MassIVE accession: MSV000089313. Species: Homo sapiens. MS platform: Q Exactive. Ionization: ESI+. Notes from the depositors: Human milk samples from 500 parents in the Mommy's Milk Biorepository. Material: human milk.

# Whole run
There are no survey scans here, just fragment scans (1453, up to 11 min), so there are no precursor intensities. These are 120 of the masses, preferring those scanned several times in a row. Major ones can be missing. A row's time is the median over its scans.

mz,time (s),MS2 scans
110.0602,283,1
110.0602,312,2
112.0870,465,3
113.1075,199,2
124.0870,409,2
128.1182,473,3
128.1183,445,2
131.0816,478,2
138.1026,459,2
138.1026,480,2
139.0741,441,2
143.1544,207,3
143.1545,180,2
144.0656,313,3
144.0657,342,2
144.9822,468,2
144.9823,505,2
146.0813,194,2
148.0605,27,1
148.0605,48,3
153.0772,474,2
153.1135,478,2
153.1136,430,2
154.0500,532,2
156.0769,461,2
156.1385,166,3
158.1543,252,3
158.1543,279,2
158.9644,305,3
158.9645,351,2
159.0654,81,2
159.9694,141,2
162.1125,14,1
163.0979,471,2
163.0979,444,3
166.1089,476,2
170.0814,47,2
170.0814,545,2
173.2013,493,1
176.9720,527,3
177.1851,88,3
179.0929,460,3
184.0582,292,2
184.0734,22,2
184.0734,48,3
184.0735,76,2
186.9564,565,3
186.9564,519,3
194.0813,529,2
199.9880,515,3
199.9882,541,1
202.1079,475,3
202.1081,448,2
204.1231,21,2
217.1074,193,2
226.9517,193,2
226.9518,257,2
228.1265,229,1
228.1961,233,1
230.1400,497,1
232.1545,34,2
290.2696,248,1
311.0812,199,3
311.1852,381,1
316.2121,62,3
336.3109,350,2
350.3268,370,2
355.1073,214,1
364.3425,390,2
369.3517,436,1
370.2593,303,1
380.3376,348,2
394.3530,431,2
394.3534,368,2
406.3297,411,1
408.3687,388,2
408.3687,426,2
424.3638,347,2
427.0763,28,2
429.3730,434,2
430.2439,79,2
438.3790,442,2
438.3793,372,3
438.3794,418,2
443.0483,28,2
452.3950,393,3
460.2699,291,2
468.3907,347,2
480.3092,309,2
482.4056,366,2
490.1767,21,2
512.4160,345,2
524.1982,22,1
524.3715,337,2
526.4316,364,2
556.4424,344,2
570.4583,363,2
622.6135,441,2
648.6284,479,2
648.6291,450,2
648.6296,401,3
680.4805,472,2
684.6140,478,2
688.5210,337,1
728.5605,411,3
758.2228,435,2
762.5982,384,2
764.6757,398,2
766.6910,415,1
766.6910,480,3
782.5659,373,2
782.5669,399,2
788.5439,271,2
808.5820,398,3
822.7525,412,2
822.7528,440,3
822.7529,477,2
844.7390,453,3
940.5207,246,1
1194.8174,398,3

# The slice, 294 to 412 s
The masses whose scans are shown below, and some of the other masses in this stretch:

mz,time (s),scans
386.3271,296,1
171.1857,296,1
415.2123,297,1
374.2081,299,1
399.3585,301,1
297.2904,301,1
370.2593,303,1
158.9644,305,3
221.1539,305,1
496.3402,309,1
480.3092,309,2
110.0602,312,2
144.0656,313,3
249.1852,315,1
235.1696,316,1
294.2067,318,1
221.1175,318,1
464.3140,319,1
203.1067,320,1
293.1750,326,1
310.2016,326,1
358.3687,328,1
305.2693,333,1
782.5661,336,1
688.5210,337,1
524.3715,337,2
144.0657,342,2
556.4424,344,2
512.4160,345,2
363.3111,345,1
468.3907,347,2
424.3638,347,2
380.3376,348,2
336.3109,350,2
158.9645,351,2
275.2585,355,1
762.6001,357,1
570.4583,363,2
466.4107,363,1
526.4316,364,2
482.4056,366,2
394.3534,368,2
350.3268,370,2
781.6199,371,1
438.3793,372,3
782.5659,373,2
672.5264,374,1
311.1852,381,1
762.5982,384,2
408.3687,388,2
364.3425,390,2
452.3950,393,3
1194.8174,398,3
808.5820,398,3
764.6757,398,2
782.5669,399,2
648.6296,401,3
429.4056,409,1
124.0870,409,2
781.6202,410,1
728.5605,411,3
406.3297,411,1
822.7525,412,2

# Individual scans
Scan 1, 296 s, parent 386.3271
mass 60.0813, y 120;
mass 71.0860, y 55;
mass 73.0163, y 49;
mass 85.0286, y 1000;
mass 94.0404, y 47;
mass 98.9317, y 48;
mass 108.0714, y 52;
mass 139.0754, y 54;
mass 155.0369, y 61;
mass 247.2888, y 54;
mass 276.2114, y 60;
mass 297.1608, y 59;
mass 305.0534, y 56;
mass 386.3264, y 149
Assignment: Composition C22H44NO4+; not identified further. Confidence 0.99. Likely class: Fatty Acyls.
Annotated peaks: 60.0813 = C3H10N+; 71.0860 = C5H11+; 85.0286 = C4H5O2+; 139.0754 = C8H11O2+; 386.3264 = C22H44NO4+ precursor

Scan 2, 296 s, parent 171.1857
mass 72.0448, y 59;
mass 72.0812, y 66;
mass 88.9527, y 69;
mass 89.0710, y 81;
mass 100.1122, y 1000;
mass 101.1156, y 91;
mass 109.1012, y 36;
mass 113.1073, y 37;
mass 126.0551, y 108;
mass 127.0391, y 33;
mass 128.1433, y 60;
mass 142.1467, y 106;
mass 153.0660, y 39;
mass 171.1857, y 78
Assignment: C10H23N2+; most likely C10H22N2 as [M+H]+. No structure assigned. Confidence 0.88.
Annotated peaks: 72.0812 = C4H10N+ (loss of C6H13N); 100.1122 = C6H14N+ (loss of C4H9N); 128.1433 = C8H18N+ (loss of C2H5N); 171.1857 = C10H23N2+ precursor

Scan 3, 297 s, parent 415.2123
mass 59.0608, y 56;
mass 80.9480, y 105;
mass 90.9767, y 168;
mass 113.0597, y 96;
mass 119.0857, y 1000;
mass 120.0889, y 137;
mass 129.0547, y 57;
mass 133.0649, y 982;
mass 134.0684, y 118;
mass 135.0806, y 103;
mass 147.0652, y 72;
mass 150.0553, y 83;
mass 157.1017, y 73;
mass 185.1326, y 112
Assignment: C24H31O6+; most likely C24H30O6 as [M+H]+. No structure assigned. Confidence 0.92.
Annotated peaks: 113.0597 = C6H9O2+; 119.0857 = C9H11+; 129.0547 = C6H9O3+; 133.0649 = C9H9O+; 135.0806 = C9H11O+; 147.0652 = C6H11O4+; 157.1017 = C12H13+; 185.1326 = C14H17+
Chance of each structure for C24H30O6 [M+H]+: Dimethyldibenzylidene sorbitol, Cc1ccc(C2OC3COC(c4ccc(C)c(C)c4)OC3C(C(O)CO)O2)cc1C 0.17; Cc1ccc(C2OCC(C3OC(c4ccc(C)c(C)c4)OC3C(O)CO)O2)cc1C 0.05; CCc1ccc(C2OC3COC(c4ccc(CC)cc4)OC3C(C(O)CO)O2)cc1 0.04; Cc1cc(C)cc(C2OC3COC(c4cc(C)cc(C)c4)OC3C(C(O)CO)O2)c1 0.04; Cc1ccc(C2OC3COC(c4ccc(C)cc4C)OC3C(C(O)CO)O2)c(C)c1 0.03; something else 0.67

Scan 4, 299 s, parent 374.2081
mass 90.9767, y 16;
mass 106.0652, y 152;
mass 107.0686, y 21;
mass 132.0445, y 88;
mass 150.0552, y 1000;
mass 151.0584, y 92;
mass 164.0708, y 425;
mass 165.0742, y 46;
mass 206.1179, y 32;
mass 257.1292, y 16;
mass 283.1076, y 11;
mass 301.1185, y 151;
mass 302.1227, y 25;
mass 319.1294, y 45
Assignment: C20H28N3O4+; most likely C20H24N2O4 as [M+NH4]+. No structure assigned. Confidence 0.98. Likely class: Benzene and substituted derivatives.
Annotated peaks: 106.0652 = C7H8N+; 132.0445 = C8H6NO+; 150.0552 = C8H8NO2+; 164.0708 = C9H10NO2+; 301.1185 = C16H17N2O4+ (loss of C4H11N)
Chance of each structure for C20H24N2O4 [M+NH4]+: COC(=O)Nc1ccc(Cc2ccc(NC(=O)OC(C)(C)C)cc2)cc1 (in silico) 0.10; CCCCOC(=O)Nc1ccc(Cc2ccc(NC(=O)OC)cc2)cc1 0.05; something else 0.85

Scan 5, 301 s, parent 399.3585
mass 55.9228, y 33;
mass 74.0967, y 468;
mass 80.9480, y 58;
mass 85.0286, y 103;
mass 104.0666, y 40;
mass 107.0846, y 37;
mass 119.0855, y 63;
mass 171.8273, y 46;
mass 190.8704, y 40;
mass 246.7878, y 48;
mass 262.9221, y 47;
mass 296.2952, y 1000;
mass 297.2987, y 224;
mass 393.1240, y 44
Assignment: Likely pendecamaine, CCCCCCCCCCCCCCCC(=O)NCCC[N+](C)(C)CC(=O)[O-] or a close isomer (C23H46N2O3, [M+H]+). Confidence 0.78. Likely class: Carboxylic acids and derivatives. A better scan would help confirm this.
Annotated peaks: 74.0967 = C4H12N+; 85.0286 = C4H5O2+; 119.0855 = C9H11+; 296.2952 = C19H38NO+ (loss of C4H9NO2)

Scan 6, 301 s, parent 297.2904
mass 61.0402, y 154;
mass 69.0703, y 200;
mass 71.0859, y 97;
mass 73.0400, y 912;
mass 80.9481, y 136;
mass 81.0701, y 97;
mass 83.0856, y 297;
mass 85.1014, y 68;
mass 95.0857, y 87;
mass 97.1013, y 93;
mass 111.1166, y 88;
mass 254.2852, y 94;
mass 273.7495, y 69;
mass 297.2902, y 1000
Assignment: C18H37N2O+; most likely C18H36N2O as [M+H]+. No structure assigned. Confidence 0.95.
Annotated peaks: 69.0703 = C5H9+; 71.0859 = C5H11+; 73.0400 = C2H5N2O+; 81.0701 = C6H9+; 83.0856 = C6H11+; 85.1014 = C6H13+; 95.0857 = C7H11+; 97.1013 = C7H13+; 111.1166 = C8H15+ (loss of C10H22N2O); 254.2852 = C17H36N+ (loss of HNCO); 297.2902 = C18H37N2O+ precursor
Chance of each structure for C18H36N2O [M+H]+: [(Z)-heptadec-8-enyl]urea, CCCCCCCCC=CCCCCCCCNC(N)=O 0.28; something else 0.72

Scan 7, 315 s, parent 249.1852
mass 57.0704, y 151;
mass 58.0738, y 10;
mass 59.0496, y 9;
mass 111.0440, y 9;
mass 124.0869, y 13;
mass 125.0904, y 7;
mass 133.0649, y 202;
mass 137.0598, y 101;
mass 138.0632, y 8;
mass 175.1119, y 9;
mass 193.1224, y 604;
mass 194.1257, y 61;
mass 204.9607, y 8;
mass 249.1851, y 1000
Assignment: C16H25O2+; most likely C16H24O2 as [M+H]+. No structure assigned. Confidence 0.99.
Annotated peaks: 57.0704 = C4H9+ (loss of C12H16O2); 133.0649 = C9H9O+ (loss of C7H16O); 137.0598 = C8H9O2+ (loss of C8H16); 193.1224 = C12H17O2+ (loss of C4H8); 249.1851 = C16H25O2+ precursor
Chance of each structure for C16H24O2 [M+H]+: 3',5'-Bis(tert-butyl)-4'-hydroxyacetophenone, CC(=O)c1cc(C(C)(C)C)c(O)c(C(C)(C)C)c1 0.43; 1-(3,5-dibutyl-4-hydroxyphenyl)ethanone, CCCCc1cc(C(C)=O)cc(CCCC)c1O 0.03; something else 0.54

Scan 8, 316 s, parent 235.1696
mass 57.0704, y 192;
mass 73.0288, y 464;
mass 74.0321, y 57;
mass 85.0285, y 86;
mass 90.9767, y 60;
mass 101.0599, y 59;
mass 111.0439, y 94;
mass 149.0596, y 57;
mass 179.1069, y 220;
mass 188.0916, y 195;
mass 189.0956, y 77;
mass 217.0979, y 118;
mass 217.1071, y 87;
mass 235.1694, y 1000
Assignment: Tentatively 3,5-Ditert-butyl-4-hydroxybenzaldehyde, CC(C)(C)c1cc(C=O)cc(C(C)(C)C)c1O (C15H22O2, [M+H]+). Confidence 0.58.
Annotated peaks: 57.0704 = C4H9+ (loss of C11H14O2); 73.0288 = C3H5O2+ (loss of C12H18); 85.0285 = C4H5O2+ (loss of C11H18); 101.0599 = C5H9O2+ (loss of C10H14); 111.0439 = C6H7O2+ (loss of C9H16); 149.0596 = C9H9O2+ (loss of C6H14); 179.1069 = C11H15O2+ (loss of C4H8); 235.1694 = C15H23O2+ precursor
Chance of each structure for C15H22O2 [M+H]+: 3,5-Ditert-butyl-4-hydroxybenzaldehyde, CC(C)(C)c1cc(C=O)cc(C(C)(C)C)c1O 0.58; 3,5-Di-tert-butylsalicylaldehyde, CC(C)(C)c1cc(C=O)c(O)c(C(C)(C)C)c1 0.29; something else 0.13

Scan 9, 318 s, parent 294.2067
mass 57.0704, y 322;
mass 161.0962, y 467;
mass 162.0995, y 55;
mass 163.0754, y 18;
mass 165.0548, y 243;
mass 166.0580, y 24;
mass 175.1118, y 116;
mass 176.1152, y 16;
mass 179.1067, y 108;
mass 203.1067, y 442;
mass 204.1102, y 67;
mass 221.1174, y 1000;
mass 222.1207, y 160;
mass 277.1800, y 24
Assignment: Composition C17H28NO3+; not identified further. Confidence 1.00. Likely class: Benzene and substituted derivatives.
Annotated peaks: 57.0704 = C4H9+; 161.0962 = C11H13O+ (loss of C6H15NO2); 165.0548 = C9H9O3+ (loss of C8H19N); 175.1118 = C12H15O+ (loss of C5H13NO2); 179.1067 = C11H15O2+ (loss of C6H13NO); 221.1174 = C13H17O3+ (loss of C4H11N)

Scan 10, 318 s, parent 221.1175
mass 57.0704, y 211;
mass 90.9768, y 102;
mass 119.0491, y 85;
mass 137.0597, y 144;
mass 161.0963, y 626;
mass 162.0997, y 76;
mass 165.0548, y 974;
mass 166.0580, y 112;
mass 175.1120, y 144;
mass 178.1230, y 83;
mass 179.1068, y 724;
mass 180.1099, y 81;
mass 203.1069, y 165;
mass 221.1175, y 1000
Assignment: Composition C13H17O3+; not identified further. Confidence 1.00.
Annotated peaks: 57.0704 = C4H9+ (loss of C9H8O3); 119.0491 = C8H7O+ (loss of C5H10O2); 137.0597 = C8H9O2+ (loss of C5H8O); 161.0963 = C11H13O+ (loss of C2H4O2); 165.0548 = C9H9O3+ (loss of C4H8); 175.1120 = C12H15O+ (loss of CH2O2); 179.1068 = C11H15O2+ (loss of C2H2O); 203.1069 = C13H15O2+ (loss of H2O); 221.1175 = C13H17O3+ precursor

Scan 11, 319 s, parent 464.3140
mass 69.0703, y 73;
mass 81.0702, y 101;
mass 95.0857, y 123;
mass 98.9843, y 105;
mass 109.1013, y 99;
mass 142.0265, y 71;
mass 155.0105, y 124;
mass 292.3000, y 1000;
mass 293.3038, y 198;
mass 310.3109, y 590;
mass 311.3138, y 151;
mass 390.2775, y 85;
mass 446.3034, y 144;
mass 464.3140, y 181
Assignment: C23H47NO6P+; most likely C23H46NO6P as [M+H]+. No structure assigned. Confidence 0.97. Likely class: Glycerophospholipids.
Annotated peaks: 69.0703 = C5H9+; 81.0702 = C6H9+; 95.0857 = C7H11+; 98.9843 = H4O4P+; 109.1013 = C8H13+; 142.0265 = C2H9NO4P+; 155.0105 = C3H8O5P+; 292.3000 = C20H38N+ (loss of C3H9O6P); 310.3109 = C20H40NO+ (loss of C3H7O5P); 390.2775 = C20H41NO4P+ (loss of C3H6O2); 446.3034 = C23H45NO5P+ (loss of H2O); 464.3140 = C23H47NO6P+ precursor
Chance of each structure for C23H46NO6P [M+H]+: CCCCCC=CCC=CCCCCCCCCNCCOP(=O)(O)OCC(O)CO (in silico) 0.13; something else 0.87

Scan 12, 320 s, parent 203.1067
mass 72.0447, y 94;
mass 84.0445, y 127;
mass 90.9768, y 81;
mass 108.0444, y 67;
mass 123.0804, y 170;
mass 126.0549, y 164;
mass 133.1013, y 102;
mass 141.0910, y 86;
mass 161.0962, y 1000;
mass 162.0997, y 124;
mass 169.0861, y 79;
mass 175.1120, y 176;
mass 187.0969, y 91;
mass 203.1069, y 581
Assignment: Composition C13H15O2+; not identified further. This ion alone may not settle the call. Confidence 0.97.
Annotated peaks: 123.0804 = C8H11O+ (loss of C5H4O); 133.1013 = C10H13+ (loss of C3H2O2); 161.0962 = C11H13O+ (loss of C2H2O); 175.1120 = C12H15O+ (loss of CO); 203.1069 = C13H15O2+ precursor

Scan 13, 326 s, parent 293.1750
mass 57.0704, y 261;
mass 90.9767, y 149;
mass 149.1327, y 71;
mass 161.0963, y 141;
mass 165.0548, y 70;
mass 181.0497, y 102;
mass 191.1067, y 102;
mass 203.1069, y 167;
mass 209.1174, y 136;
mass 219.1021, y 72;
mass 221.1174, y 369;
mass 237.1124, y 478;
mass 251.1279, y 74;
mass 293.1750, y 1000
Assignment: C17H25O4+; most likely C17H24O4 as [M+H]+. No structure assigned. Confidence 0.97.
Annotated peaks: 57.0704 = C4H9+; 149.1327 = C11H17+ (loss of C6H8O4); 161.0963 = C11H13O+ (loss of C6H12O3); 165.0548 = C9H9O3+ (loss of C8H16O); 181.0497 = C9H9O4+ (loss of C8H16); 191.1067 = C12H15O2+ (loss of C5H10O2); 203.1069 = C13H15O2+ (loss of C4H10O2); 209.1174 = C12H17O3+ (loss of C5H8O); 219.1021 = C13H15O3+ (loss of C4H10O); 221.1174 = C13H17O3+ (loss of C4H8O); 237.1124 = C13H17O4+ (loss of C4H8); 251.1279 = C14H19O4+ (loss of C3H6); 293.1750 = C17H25O4+ precursor

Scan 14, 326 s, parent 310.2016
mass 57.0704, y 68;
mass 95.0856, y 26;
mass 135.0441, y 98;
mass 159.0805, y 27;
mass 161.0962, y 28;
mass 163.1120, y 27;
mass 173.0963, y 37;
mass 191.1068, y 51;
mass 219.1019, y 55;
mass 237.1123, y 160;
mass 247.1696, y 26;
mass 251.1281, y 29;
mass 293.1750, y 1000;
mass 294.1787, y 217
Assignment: Comes out with scan 13, and together they fit one molecule, C17H24O4, as [M+H]+ there and [M+NH4]+ here. The ion is then C17H28NO4+.
Annotated peaks: 57.0704 = C4H9+; 135.0441 = C8H7O2+ (loss of C9H21NO2); 191.1068 = C12H15O2+ (loss of C5H13NO2); 237.1123 = C13H17O4+ (loss of C4H11N); 293.1750 = C17H25O4+ (loss of NH3)

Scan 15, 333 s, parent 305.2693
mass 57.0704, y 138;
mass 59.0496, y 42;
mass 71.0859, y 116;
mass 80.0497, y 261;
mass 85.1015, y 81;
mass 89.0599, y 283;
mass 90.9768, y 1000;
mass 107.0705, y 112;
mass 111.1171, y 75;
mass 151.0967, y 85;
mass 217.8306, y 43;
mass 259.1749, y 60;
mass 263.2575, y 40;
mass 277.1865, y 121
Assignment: Best ion formula, uncertain: C17H37O4+. This ion alone may not settle the call.

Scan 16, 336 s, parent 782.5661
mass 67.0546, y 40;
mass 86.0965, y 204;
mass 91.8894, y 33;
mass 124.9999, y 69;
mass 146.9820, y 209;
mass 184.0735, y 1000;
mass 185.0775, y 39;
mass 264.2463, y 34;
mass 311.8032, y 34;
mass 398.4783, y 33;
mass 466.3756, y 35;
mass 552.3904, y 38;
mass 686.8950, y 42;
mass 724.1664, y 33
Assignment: Composition C42H82NNaO8P+; not identified further. Confidence 0.95. Likely class: Glycerophospholipids.
Annotated peaks: 67.0546 = C5H7+; 86.0965 = C5H12N+; 146.9820 = C2H5NaO4P+

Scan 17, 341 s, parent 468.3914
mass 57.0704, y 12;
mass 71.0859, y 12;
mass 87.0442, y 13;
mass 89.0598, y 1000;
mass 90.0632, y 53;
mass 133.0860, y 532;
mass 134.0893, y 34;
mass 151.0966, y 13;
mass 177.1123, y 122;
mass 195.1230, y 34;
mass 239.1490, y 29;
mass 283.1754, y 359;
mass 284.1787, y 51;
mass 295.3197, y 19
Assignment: C24H54NO7+; most likely C24H50O7 as [M+NH4]+. No structure assigned. Confidence 0.90. Likely class: Organooxygen compounds.
Annotated peaks: 283.1754 = C12H27O7+ (loss of C12H27N)
Chance of each structure for C24H50O7 [M+NH4]+: Hexaethylene glycol monododecyl ether, CCCCCCCCCCCCOCCOCCOCCOCCOCCOCCO 0.15; CCCCCCCCCCC(C)OCCOCCOCCOCCOCCOCCO (in silico) 0.05; CCCCCCCC(CCCC)OCCOCCOCCOCCOCCOCCO 0.04; something else 0.76

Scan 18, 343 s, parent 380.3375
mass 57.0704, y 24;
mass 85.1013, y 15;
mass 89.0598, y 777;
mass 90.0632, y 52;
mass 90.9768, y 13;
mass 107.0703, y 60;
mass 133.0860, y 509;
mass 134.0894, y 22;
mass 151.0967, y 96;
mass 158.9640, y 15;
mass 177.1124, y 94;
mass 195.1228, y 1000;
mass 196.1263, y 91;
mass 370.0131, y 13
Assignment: Tentatively 3,6,9,12-Tetraoxatetracosan-1-ol, CCCCCCCCCCCCOCCOCCOCCOCCO or a related isomer (C20H42O5, [M+NH4]+). Confidence 0.69. Likely class: Organooxygen compounds.
Annotated peaks: 107.0703 = C4H11O3+; 151.0967 = C6H15O4+; 195.1228 = C8H19O5+ (loss of C12H27N)

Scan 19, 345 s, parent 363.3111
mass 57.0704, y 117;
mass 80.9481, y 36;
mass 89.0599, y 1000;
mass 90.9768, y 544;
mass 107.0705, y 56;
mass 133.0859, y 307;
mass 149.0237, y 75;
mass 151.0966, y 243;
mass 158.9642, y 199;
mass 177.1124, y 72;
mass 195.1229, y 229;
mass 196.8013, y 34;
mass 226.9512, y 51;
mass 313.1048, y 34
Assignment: Elutes with scan 18, and the two masses fit one molecule, C20H42O5, as [M+NH4]+ there and [M+H]+ here. That would make the ion C20H43O5+.
Annotated peaks: 57.0704 = C4H9+; 107.0705 = C4H11O3+; 151.0966 = C6H15O4+; 195.1229 = C8H19O5+ (loss of C12H24)

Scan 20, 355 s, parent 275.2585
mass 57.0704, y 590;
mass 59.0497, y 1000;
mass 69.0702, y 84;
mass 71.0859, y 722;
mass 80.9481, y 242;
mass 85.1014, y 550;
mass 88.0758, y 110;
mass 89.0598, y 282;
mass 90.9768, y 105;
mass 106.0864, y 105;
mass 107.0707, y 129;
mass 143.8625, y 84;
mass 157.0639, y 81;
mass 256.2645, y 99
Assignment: C16H35O3+; most likely C16H34O3 as [M+H]+. No structure assigned. Confidence 0.97. Likely class: Organooxygen compounds.
Annotated peaks: 57.0704 = C4H9+; 59.0497 = C3H7O+; 69.0702 = C5H9+; 71.0859 = C5H11+; 85.1014 = C6H13+ (loss of C10H22O3); 107.0707 = C4H11O3+ (loss of C12H24)
Chance of each structure for C16H34O3 [M+H]+: 1-(1-decoxypropan-2-yloxy)propan-2-ol, CCCCCCCCCCOCC(C)OCC(C)O 0.36; 2-(2-dodecoxyethoxy)ethanol, CCCCCCCCCCCCOCCOCCO 0.08; 2-(2-decoxypropoxy)propan-1-ol, CCCCCCCCCCOC(C)COC(C)CO 0.04; something else 0.52

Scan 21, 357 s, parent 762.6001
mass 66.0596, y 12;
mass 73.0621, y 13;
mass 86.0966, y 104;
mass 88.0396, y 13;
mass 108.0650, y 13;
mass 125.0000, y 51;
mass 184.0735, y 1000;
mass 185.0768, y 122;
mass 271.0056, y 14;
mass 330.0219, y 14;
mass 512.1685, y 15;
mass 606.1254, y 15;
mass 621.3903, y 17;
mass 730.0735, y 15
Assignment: phosphatidylcholine; PC 34:0; C42H84NO8P; [M+H]+.
Annotated peaks: 86.0966 = C5H12N+; 125.0000 = C2H6O4P+; 184.0735 = C5H15NO4P+

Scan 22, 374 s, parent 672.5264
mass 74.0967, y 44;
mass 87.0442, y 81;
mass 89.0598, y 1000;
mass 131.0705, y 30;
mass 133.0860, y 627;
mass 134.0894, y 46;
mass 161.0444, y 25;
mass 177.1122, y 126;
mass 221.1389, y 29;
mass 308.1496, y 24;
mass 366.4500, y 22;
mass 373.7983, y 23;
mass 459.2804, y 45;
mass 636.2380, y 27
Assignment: C34H74NO11+; most likely C34H70O11 as [M+NH4]+. No structure assigned. Confidence 0.90. Likely class: Organooxygen compounds.
Annotated peaks: 87.0442 = C4H7O2+; 89.0598 = C4H9O2+; 133.0860 = C6H13O3+; 177.1122 = C8H17O4+; 459.2804 = C20H43O11+
Chance of each structure for C34H70O11 [M+NH4]+: CCCCCCCCCCCCCCOCCOCCOCCOCCOCCOCCOCCOCCOCCOCCO 0.28; CCCCCCCCCCCCC(C)OCCOCCOCCOCCOCCOCCOCCOCCOCCOCCO (in silico) 0.05; something else 0.67

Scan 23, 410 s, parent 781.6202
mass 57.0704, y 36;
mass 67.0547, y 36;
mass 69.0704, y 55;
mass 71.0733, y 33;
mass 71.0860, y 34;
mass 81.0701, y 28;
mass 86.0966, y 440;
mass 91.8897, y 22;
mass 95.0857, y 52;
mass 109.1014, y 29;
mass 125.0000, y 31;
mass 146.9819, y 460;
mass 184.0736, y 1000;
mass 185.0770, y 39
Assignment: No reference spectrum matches. Formula: undetermined. Low-mass fragments fit 95.0857 C7H11+, 86.0966 C5H12N+, 69.0704 C5H9+.

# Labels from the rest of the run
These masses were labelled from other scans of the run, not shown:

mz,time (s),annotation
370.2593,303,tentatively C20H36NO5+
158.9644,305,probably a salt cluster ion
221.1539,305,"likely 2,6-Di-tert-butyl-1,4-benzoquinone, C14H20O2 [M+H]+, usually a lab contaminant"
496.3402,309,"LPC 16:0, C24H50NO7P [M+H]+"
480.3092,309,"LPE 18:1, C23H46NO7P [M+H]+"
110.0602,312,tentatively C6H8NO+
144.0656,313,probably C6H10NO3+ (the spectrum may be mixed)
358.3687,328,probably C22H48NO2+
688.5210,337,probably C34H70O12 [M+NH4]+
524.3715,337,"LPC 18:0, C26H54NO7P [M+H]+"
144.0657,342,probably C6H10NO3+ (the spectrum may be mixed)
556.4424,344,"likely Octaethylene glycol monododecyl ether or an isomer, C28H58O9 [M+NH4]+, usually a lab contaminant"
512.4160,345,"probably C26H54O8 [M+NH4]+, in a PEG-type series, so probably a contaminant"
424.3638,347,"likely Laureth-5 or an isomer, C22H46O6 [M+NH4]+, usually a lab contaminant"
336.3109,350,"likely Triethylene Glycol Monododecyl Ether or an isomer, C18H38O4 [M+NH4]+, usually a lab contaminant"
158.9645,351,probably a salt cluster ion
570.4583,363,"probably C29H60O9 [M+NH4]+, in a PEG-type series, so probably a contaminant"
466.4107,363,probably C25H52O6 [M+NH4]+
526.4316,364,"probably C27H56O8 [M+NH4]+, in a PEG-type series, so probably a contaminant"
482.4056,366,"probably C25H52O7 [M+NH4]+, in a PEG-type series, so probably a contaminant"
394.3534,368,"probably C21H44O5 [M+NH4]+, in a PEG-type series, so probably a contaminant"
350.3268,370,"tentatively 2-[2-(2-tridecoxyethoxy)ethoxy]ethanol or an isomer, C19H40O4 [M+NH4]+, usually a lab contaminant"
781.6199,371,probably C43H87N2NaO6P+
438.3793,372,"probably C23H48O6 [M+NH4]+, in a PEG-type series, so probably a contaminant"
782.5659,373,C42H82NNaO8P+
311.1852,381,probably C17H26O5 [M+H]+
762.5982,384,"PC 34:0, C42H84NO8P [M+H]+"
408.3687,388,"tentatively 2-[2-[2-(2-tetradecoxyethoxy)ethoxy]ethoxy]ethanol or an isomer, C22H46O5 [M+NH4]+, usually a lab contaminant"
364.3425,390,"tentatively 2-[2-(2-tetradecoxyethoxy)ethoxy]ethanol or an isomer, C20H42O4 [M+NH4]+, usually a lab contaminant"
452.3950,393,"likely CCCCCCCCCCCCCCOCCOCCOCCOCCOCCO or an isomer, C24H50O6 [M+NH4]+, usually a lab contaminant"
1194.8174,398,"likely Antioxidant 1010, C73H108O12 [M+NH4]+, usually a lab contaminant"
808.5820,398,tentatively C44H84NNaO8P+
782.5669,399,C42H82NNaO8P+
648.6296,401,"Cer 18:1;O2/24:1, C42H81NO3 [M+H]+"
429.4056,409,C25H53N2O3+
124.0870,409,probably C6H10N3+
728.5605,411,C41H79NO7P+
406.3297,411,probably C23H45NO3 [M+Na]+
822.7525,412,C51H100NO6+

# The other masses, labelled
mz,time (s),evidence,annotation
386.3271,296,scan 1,C22H44NO4+
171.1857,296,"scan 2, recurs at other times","probably C10H22N2 [M+H]+ (perhaps background, or a peak's tail)"
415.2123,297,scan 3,probably C24H30O6 [M+H]+
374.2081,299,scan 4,probably C20H24N2O4 [M+NH4]+
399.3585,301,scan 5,"likely pendecamaine or an isomer, C23H46N2O3 [M+H]+, usually a lab contaminant"
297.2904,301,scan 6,probably C18H36N2O [M+H]+
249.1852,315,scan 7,probably C16H24O2 [M+H]+
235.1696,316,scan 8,"tentatively 3,5-Ditert-butyl-4-hydroxybenzaldehyde, C15H22O2 [M+H]+, usually a lab contaminant"
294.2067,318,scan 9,C17H28NO3+
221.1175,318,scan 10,C13H17O3+
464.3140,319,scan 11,probably C23H46NO6P [M+H]+
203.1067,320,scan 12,probably C13H15O2+
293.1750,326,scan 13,probably C17H24O4 [M+H]+
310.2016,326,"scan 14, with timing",probably [M+NH4]+ of the molecule that gives 293.1750 (C17H24O4)
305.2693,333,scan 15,tentatively C17H37O4+
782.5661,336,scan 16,C42H82NNaO8P+
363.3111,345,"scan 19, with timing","probably [M+H]+ of the molecule that gives 380.3376 (tentatively 3,6,9,12-Tetraoxatetracosan-1-ol or an isomer), usually a lab contaminant"
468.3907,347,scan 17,"probably C24H50O7 [M+NH4]+, in a PEG-type series, so probably a contaminant"
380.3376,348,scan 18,"tentatively 3,6,9,12-Tetraoxatetracosan-1-ol or an isomer, C20H42O5 [M+NH4]+, usually a lab contaminant"
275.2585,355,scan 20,probably C16H34O3 [M+H]+
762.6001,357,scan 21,"PC 34:0, C42H84NO8P [M+H]+"
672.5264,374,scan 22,"probably C34H70O11 [M+NH4]+, in a PEG-type series, so probably a contaminant"
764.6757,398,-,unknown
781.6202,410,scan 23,unknown

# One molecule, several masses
- At 326 s, 2 masses probably come from one molecule, C17H24O4: 293.1750 [M+H]+ and 310.2016 [M+NH4]+.
- At 348 s, 2 masses probably come from one molecule, tentatively 3,6,9,12-Tetraoxatetracosan-1-ol or an isomer (C20H42O5), usually a lab contaminant: 380.3376 [M+NH4]+ and 363.3111 [M+H]+.